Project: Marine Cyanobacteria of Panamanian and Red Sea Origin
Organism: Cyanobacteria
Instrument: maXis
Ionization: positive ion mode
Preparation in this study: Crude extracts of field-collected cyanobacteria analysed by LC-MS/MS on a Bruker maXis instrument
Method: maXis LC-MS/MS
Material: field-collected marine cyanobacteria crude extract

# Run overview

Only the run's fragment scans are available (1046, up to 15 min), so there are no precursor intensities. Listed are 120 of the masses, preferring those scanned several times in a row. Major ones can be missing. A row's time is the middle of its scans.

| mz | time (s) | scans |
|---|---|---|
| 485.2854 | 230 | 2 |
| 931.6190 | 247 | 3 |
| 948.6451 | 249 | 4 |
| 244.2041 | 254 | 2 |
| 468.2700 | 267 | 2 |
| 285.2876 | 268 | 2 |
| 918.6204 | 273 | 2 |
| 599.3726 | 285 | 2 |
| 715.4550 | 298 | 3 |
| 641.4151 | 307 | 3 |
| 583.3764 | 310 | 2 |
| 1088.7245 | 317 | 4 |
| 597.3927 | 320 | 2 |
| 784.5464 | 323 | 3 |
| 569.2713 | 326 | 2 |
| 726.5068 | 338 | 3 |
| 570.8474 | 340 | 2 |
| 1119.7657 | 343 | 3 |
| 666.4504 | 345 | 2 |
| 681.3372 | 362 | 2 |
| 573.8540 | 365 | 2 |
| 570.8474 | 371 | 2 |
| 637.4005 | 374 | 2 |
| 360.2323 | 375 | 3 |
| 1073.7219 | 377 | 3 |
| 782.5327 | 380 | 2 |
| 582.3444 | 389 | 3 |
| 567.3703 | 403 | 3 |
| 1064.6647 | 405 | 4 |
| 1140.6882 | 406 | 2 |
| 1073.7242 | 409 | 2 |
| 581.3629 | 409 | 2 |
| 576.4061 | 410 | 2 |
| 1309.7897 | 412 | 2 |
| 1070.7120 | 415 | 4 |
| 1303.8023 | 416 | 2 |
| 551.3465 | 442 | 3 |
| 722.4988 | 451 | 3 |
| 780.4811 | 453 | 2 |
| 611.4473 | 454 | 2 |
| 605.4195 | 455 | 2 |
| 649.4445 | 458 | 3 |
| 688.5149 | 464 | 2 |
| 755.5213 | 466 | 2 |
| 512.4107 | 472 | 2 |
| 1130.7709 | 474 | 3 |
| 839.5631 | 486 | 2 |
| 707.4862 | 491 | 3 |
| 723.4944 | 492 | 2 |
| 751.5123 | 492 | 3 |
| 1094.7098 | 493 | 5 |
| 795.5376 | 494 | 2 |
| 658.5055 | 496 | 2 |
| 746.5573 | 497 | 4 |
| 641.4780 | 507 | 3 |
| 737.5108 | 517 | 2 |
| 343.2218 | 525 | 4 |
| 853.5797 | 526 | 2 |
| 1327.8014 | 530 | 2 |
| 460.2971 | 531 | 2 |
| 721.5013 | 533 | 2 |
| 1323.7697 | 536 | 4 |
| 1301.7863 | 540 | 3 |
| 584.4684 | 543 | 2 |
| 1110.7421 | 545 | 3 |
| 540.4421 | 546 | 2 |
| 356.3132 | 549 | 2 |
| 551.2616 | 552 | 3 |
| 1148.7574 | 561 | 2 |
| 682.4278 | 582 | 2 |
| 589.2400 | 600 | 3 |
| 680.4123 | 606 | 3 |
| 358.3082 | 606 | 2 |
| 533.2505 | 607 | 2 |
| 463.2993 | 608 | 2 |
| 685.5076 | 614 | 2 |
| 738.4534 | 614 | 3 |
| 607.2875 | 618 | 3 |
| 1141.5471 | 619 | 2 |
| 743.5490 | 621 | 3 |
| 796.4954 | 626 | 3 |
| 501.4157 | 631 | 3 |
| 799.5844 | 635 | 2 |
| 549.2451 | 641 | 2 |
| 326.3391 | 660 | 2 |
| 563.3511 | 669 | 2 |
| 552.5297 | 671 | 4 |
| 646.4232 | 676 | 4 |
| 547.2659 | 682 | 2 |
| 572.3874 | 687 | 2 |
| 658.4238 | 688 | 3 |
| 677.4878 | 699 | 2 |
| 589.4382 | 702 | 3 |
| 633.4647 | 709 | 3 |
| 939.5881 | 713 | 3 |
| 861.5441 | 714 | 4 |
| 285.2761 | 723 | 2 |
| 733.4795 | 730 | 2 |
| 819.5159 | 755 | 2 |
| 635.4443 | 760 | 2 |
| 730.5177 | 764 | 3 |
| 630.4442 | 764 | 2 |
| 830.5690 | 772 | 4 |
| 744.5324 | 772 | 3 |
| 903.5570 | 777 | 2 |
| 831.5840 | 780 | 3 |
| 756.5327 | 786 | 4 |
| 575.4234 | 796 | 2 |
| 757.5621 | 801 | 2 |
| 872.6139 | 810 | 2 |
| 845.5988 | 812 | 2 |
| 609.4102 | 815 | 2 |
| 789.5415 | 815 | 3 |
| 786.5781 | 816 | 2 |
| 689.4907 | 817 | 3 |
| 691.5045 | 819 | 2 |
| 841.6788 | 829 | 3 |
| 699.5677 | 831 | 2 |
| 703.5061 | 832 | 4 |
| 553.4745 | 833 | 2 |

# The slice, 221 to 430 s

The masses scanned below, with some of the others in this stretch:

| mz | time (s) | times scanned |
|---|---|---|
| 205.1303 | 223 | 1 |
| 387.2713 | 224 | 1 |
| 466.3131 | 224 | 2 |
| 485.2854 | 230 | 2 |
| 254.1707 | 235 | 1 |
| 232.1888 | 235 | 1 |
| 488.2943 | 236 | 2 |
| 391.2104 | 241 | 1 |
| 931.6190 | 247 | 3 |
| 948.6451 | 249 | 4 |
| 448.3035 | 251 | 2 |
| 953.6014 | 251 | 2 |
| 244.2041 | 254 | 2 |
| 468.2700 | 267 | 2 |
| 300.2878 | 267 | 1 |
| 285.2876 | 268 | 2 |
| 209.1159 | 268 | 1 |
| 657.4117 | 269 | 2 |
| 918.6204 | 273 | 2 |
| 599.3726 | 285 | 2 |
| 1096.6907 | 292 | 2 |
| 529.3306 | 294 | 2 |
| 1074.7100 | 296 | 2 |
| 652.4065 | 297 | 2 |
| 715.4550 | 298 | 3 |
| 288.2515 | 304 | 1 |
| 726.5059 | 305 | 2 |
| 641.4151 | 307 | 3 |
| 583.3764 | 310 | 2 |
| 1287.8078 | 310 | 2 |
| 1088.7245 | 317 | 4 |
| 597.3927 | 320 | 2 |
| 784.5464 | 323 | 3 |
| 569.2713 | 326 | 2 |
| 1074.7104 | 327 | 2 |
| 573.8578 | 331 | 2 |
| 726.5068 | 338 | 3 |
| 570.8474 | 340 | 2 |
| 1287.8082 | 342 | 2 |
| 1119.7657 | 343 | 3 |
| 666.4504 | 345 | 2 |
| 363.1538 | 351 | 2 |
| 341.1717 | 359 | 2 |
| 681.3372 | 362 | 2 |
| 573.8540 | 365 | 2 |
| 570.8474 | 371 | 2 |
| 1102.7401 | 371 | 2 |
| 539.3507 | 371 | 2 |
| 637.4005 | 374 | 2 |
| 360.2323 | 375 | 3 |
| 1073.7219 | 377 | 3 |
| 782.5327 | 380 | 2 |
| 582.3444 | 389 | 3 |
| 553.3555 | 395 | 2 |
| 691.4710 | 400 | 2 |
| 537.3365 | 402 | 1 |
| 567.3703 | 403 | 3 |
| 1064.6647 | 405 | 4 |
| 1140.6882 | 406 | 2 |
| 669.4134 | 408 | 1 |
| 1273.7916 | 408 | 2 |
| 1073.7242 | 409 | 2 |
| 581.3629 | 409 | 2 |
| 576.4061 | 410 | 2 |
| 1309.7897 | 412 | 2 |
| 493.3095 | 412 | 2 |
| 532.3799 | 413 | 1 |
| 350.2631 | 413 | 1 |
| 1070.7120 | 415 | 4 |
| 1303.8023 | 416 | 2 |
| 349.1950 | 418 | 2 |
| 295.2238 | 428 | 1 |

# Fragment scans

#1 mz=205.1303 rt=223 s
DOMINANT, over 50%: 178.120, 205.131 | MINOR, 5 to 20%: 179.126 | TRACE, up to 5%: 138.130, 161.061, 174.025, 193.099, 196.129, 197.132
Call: Ion formula probably C10H18N2NaO+. Confidence 0.84.
Annotated peaks:
- 205.131 C10H18N2NaO+ precursor
- 178.120 C9H17NNaO+

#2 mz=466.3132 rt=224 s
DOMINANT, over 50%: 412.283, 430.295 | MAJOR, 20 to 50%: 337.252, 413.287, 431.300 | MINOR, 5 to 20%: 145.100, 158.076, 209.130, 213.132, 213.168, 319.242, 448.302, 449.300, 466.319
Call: Likely glycocholic acid, CC(CCC(=O)NCC(=O)O)C1CCC2C3C(O)CC4CC(O)CCC4(C)C3CC(O)C12C (C26H43NO6, [M+H]+). Confidence 0.86. Likely class: Steroids and steroid derivatives.
Annotated peaks:
- 466.319 C26H44NO6+ precursor
- 448.302 C26H42NO5+
- 430.295 C26H40NO4+
- 412.283 C26H38NO3+
- 337.252 C24H33O+
- 319.242 C24H31+
- 209.130 C16H17+
- 145.100 C11H13+
Possible structures for C26H43NO6 [M+H]+ (probability):
- glycocholic acid, CC(CCC(=O)NCC(=O)O)C1CCC2C3C(O)CC4CC(O)CCC4(C)C3CC(O)C12C: 86%
- none of these: 14%

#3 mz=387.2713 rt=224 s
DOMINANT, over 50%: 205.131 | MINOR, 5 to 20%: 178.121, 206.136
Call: Composition C20H36N4NaO2+; not identified further. Confidence 0.98.
Annotated peaks:
- 205.131 C10H18N2NaO+

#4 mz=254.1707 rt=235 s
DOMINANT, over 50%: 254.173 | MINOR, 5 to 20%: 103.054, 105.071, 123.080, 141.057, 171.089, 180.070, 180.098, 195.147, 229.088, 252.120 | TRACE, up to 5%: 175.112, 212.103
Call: Ion formula probably C12H25NNaO3+. This ion alone may not settle the call.

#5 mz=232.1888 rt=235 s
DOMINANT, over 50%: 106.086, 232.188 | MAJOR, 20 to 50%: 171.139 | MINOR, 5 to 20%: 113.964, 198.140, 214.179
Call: Ion formula probably C12H26NO3+. Confidence 0.89.
Annotated peaks:
- 232.188 C12H26NO3+ precursor
- 214.179 C12H24NO2+
- 171.139 C10H19O2+
- 106.086 C4H12NO2+
Possible structures for C12H25NO3 [M+H]+ (probability):
- N,N-bis(2-hydroxyethyl)octanamide, CCCCCCCC(=O)N(CCO)CCO: 26%
- none of these: 74%

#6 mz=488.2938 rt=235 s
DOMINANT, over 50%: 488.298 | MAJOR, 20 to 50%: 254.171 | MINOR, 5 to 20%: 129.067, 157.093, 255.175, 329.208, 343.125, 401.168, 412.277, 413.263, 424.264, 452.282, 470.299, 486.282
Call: Ion formula probably C26H43NNaO6+. A better scan would help confirm this. Confidence 0.72.
Annotated peaks:
- 488.298 C26H43NNaO6+ precursor
- 424.264 C21H39NNaO6+
- 413.263 C24H38NaO4+
- 254.171 C12H25NNaO3+

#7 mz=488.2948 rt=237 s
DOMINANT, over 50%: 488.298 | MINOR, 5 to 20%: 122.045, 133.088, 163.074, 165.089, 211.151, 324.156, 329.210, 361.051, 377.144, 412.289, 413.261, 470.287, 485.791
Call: Ion formula probably C26H43NNaO6+. A better scan would help confirm this. Confidence 0.86.
Annotated peaks:
- 488.298 C26H43NNaO6+ precursor
- 470.287 C26H41NNaO5+
- 412.289 C26H38NO3+
- 165.089 C8H14NaO2+
- 122.045 C3H8NO4+

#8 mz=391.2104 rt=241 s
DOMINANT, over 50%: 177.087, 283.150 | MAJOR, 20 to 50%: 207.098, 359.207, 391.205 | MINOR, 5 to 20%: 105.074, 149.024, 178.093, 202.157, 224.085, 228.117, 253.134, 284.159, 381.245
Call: Ion formula probably C20H32NaO6+. Confidence 0.58.
Annotated peaks:
- 391.205 C20H32NaO6+ precursor
- 283.150 C13H24NaO5+
- 207.098 C10H16NaO3+
- 177.087 C9H14NaO2+
- 149.024 C8H5O3+

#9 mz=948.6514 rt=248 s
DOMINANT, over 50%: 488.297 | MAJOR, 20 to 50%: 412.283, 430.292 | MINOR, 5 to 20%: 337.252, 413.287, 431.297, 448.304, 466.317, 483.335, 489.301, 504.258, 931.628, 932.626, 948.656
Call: Ion formula probably C52H90N3O12+. This ion alone may not settle the call. Confidence 0.78.
Annotated peaks:
- 948.656 C52H90N3O12+ precursor
- 932.626 C51H86N3O12+
- 931.628 C52H87N2O12+

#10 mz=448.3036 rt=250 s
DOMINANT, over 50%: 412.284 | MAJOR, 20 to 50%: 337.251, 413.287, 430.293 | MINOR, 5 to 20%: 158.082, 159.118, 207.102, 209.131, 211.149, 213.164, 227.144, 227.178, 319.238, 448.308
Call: Tentatively glycocholic acid, CC(CCC(=O)NCC(=O)O)C1CCC2C3C(O)CC4CC(O)CCC4(C)C3CC(O)C12C (C26H43NO6, [M+H-H2O]+). Confidence 0.60. Likely class: Steroids and steroid derivatives.
Annotated peaks:
- 448.308 C26H42NO5+ precursor
- 430.293 C26H40NO4+
- 412.284 C26H38NO3+
- 337.251 C24H33O+
- 319.238 C24H31+
- 227.178 C17H23+
- 227.144 C16H19O+
- 213.164 C16H21+
- 211.149 C16H19+
- 209.131 C16H17+
- 207.102 C12H15O3+
- 159.118 C12H15+
- 158.082 C7H12NO3+
Possible structures (probability):
- glycocholic acid, CC(CCC(=O)NCC(=O)O)C1CCC2C3C(O)CC4CC(O)CCC4(C)C3CC(O)C12C as [M+H-H2O]+: 60%
- 7-oxo-glycolithocholate, CC(CCC(=O)NCC(=O)O)C1CCC2C3C(=O)CC4CC(O)CCC4(C)C3CCC12C as [M+H]+: 7%
- none of these: 33%

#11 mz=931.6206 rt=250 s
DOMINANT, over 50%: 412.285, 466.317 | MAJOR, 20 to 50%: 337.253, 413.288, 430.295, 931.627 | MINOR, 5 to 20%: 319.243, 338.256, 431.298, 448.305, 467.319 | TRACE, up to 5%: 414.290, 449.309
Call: Appears at about the same time as scan 10, and together they fit one molecule, C26H43NO6, as [M+H-H2O]+ there and [2M+H]+ here. The ion is then C52H87N2O12+.
Annotated peaks:
- 931.627 C52H87N2O12+ precursor
- 466.317 C26H44NO6+
- 430.295 C26H40NO4+
- 412.285 C26H38NO3+
- 337.253 C24H33O+
- 319.243 C24H31+

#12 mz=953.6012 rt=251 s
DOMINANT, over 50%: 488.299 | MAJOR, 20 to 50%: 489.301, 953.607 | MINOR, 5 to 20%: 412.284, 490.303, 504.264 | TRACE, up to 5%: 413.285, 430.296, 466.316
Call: Appears at about the same time as scan 10, and together they fit one molecule, C26H43NO6, as [M+H-H2O]+ there and [2M+Na]+ here. So this ion is probably C52H86N2NaO12+.

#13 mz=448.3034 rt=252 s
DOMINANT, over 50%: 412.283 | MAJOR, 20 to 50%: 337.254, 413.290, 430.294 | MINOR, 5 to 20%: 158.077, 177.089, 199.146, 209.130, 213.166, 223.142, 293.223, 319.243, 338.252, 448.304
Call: Tentatively glycocholic acid, CC(CCC(=O)NCC(=O)O)C1CCC2C3C(O)CC4CC(O)CCC4(C)C3CC(O)C12C (C26H43NO6, [M+H-H2O]+). Confidence 0.60. Likely class: Steroids and steroid derivatives.
Annotated peaks:
- 448.304 C26H42NO5+ precursor
- 430.294 C26H40NO4+
- 412.283 C26H38NO3+
- 338.252 C23H32NO+
- 337.254 C24H33O+
- 319.243 C24H31+
- 213.166 C16H21+
- 199.146 C15H19+
Possible structures (probability):
- glycocholic acid, CC(CCC(=O)NCC(=O)O)C1CCC2C3C(O)CC4CC(O)CCC4(C)C3CC(O)C12C as [M+H-H2O]+: 60%
- 7-oxo-glycolithocholate, CC(CCC(=O)NCC(=O)O)C1CCC2C3C(=O)CC4CC(O)CCC4(C)C3CCC12C as [M+H]+: 7%
- none of these: 33%

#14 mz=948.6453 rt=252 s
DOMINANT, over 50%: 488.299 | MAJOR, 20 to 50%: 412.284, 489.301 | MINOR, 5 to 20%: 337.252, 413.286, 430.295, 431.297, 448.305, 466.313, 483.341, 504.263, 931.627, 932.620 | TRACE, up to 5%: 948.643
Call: Comes out with scan 10, and the two masses fit one molecule, C26H43NO6, as [M+H-H2O]+ there and [2M+NH4]+ here. So this ion is probably C52H90N3O12+.
Annotated peaks:
- 948.643 C52H90N3O12+ precursor
- 932.620 C51H86N3O12+
- 931.627 C52H87N2O12+

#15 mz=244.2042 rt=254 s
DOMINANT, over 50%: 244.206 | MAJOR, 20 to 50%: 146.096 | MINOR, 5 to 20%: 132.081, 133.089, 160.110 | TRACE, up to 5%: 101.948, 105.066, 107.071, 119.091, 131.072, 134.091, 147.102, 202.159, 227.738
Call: Composition C17H26N+; not identified further. Confidence 0.99.
Annotated peaks:
- 244.206 C17H26N+ precursor
- 202.159 C14H20N+
- 146.096 C10H12N+
- 132.081 C9H10N+

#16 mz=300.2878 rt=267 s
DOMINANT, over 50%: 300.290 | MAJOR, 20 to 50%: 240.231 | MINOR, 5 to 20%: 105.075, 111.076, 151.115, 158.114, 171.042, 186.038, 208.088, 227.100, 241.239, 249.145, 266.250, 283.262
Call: Ion formula probably C18H38NO2+.

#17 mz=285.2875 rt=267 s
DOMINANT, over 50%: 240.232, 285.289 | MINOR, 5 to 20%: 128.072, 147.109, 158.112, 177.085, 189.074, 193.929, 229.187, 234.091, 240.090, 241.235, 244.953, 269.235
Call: Composition C17H37N2O+; not identified further. A better scan would help confirm this.

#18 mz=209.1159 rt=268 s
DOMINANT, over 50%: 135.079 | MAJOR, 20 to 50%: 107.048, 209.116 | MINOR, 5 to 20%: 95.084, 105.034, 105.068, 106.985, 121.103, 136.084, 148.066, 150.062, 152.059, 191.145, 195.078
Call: Composition C12H17O3+; not identified further. Confidence 0.98.
Annotated peaks:
- 209.116 C12H17O3+ precursor
- 135.079 C9H11O+
- 121.103 C9H13+
- 107.048 C7H7O+
- 105.034 C7H5O+
- 95.084 C7H11+
Possible structures for C12H16O3 [M+H]+ (probability):
- ethyl 2-(4-ethoxyphenyl)acetate, CCOC(=O)Cc1ccc(OCC)cc1: 11%
- none of these: 89%

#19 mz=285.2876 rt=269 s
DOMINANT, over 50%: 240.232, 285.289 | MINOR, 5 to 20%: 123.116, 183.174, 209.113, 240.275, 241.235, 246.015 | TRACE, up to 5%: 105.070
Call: Tentatively N-[3-(Dimethylamino)propyl]dodecanamide, CCCCCCCCCCCC(=O)NCCCN(C)C or a related isomer (C17H36N2O, [M+H]+). Confidence 0.65.
Annotated peaks:
- 285.289 C17H37N2O+ precursor
- 240.232 C15H30NO+
- 183.174 C12H23O+
- 123.116 C9H15+
- 105.070 C8H9+

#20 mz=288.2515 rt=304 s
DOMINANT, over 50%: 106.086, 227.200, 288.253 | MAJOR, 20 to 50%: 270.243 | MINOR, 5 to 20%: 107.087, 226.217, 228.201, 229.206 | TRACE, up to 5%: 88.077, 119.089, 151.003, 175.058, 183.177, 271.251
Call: [M+H]+ of C16H33NO3; probably Lauryl diethanolamide, CCCCCCCCCCCC(=O)N(CCO)CCO or a near isomer. Confidence 0.83. Likely class: Fatty Acyls.
Annotated peaks:
- 288.253 C16H34NO3+ precursor
- 270.243 C16H32NO2+
- 227.200 C14H27O2+
- 226.217 C14H28NO+
- 106.086 C4H12NO2+

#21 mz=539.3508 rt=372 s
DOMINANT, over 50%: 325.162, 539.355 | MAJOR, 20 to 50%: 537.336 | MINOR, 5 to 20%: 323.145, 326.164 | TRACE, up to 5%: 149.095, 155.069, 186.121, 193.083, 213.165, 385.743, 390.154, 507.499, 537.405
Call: Ion formula probably C28H52NaO8+. Confidence 0.66.
Annotated peaks:
- 539.355 C28H52NaO8+ precursor
- 325.162 C15H26NaO6+
- 323.145 C15H24NaO6+
- 213.165 C16H21+
- 193.083 C9H14NaO3+

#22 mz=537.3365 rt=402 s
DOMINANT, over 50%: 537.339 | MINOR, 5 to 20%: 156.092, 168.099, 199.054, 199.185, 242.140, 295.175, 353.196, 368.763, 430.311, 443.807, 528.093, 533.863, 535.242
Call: Ion formula probably C28H50NaO8+. A better scan would help confirm this.

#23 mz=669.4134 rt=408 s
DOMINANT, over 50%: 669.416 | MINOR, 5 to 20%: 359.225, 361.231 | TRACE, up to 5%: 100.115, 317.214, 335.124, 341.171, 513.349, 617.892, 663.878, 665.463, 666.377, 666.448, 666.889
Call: Ion formula probably C34H62NaO11+. This ion alone may not settle the call.

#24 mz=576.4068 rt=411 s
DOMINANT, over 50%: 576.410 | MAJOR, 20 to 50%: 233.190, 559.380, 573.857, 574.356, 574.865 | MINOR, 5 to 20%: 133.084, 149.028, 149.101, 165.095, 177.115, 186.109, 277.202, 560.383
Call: Composition C30H58NO9+; not identified further. A better scan would help confirm this. Confidence 0.91.
Annotated peaks:
- 576.410 C30H58NO9+ precursor
- 559.380 C30H55O9+
- 277.202 C14H29O5+
- 233.190 C16H25O+

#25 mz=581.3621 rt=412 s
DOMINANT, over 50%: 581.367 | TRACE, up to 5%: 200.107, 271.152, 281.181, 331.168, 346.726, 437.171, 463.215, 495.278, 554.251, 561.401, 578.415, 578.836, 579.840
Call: Ion formula probably C30H54NaO9+. A better scan would help confirm this.

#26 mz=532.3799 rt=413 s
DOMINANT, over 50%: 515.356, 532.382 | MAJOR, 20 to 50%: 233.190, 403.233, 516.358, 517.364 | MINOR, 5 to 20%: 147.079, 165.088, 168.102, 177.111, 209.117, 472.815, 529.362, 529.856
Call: Ion formula probably C28H54NO8+. A better scan would help confirm this. Confidence 0.80.
Annotated peaks:
- 532.382 C28H54NO8+ precursor
- 515.356 C28H51O8+
- 403.233 C20H35O8+
- 233.190 C16H25O+
- 209.117 C12H17O3+
- 168.102 C9H14NO2+

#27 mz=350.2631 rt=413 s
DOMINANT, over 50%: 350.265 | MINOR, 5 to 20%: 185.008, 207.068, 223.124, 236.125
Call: Ion formula probably C19H37NNaO3+. This ion alone may not settle the call.

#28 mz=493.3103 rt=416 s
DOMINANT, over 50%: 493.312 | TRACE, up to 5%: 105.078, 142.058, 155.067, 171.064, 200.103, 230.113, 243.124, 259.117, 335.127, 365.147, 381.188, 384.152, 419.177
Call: Ion formula probably C26H46NaO7+. This ion alone may not settle the call.

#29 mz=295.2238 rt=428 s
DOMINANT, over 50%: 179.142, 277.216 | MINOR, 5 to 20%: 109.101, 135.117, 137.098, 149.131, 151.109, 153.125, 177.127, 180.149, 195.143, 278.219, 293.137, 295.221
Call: Ion C18H31O3+, likely [M+H]+ of C18H30O3; structure open. Confidence 0.82.
Annotated peaks:
- 277.216 C18H29O2+
- 179.142 C12H19O+
- 177.127 C12H17O+
- 149.131 C11H17+
- 135.117 C10H15+
- 109.101 C8H13+

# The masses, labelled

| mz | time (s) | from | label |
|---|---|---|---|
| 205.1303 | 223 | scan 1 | tentatively C10H18N2NaO+ |
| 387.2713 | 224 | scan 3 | C20H36N4NaO2+ |
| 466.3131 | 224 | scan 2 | likely glycocholic acid, C26H43NO6 [M+H]+ |
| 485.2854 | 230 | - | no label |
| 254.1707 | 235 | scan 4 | tentatively C12H25NNaO3+ |
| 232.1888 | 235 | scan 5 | tentatively C12H26NO3+ |
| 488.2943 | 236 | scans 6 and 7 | tentatively C26H43NNaO6+ |
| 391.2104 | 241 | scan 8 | tentatively C20H32NaO6+ |
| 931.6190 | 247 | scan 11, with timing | probably [2M+H]+ of the molecule that gives 448.3035 (tentatively glycocholic acid) |
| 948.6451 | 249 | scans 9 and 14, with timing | probably [2M+NH4]+ of the molecule that gives 448.3035 (tentatively glycocholic acid) |
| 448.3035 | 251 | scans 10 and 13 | tentatively glycocholic acid, C26H43NO6 [M+H-H2O]+ |
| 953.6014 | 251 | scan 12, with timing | probably [2M+Na]+ of the molecule that gives 448.3035 (tentatively glycocholic acid) |
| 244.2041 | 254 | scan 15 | C17H26N+ |
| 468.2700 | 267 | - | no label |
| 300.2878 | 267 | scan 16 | tentatively C18H38NO2+ |
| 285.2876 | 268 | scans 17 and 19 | tentatively N-[3-(Dimethylamino)propyl]dodecanamide or an isomer, C17H36N2O [M+H]+, usually a lab contaminant |
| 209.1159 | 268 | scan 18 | C12H17O3+ |
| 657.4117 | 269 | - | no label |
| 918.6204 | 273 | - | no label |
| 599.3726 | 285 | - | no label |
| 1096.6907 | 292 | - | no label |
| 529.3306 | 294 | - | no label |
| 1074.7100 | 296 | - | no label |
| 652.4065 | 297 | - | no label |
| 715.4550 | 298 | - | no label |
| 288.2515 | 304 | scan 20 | likely Lauryl diethanolamide or an isomer, C16H33NO3 [M+H]+, usually a lab contaminant |
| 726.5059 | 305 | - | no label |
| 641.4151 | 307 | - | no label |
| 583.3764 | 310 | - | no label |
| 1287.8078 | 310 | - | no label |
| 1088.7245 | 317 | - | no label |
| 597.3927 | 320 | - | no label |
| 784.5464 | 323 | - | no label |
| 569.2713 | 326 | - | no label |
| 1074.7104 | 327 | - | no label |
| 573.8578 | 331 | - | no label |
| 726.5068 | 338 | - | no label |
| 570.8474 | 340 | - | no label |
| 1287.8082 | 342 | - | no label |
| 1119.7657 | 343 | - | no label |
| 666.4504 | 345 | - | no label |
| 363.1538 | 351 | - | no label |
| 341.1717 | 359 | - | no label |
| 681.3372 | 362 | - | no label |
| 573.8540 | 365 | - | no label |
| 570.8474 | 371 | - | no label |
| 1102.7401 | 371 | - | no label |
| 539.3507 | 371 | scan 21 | tentatively C28H52NaO8+ |
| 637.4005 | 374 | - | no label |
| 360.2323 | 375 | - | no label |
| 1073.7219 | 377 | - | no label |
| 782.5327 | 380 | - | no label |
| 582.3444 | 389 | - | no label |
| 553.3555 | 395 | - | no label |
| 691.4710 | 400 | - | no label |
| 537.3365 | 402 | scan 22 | tentatively C28H50NaO8+, in a PEG-type series, so probably a contaminant |
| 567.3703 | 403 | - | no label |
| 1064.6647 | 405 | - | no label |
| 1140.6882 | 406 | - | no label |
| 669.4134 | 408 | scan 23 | tentatively C34H62NaO11+, in a PEG-type series, so probably a contaminant |
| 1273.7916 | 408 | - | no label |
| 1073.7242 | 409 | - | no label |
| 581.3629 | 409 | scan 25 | tentatively C30H54NaO9+, in a PEG-type series, so probably a contaminant |
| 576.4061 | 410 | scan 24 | probably C30H58NO9+ |
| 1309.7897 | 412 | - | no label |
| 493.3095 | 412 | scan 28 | tentatively C26H46NaO7+, in a PEG-type series, so probably a contaminant |
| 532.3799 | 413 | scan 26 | tentatively C28H54NO8+ |
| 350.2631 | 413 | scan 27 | tentatively C19H37NNaO3+ |
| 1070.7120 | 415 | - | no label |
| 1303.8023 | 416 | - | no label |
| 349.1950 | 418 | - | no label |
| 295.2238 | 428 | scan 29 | probably C18H30O3 [M+H]+ |

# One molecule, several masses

- At 251 s, 4 masses probably come from one molecule, tentatively glycocholic acid (C26H43NO6): 448.3035 [M+H-H2O]+, 931.6190 [2M+H]+, 953.6014 [2M+Na]+ and 948.6451 [2M+NH4]+.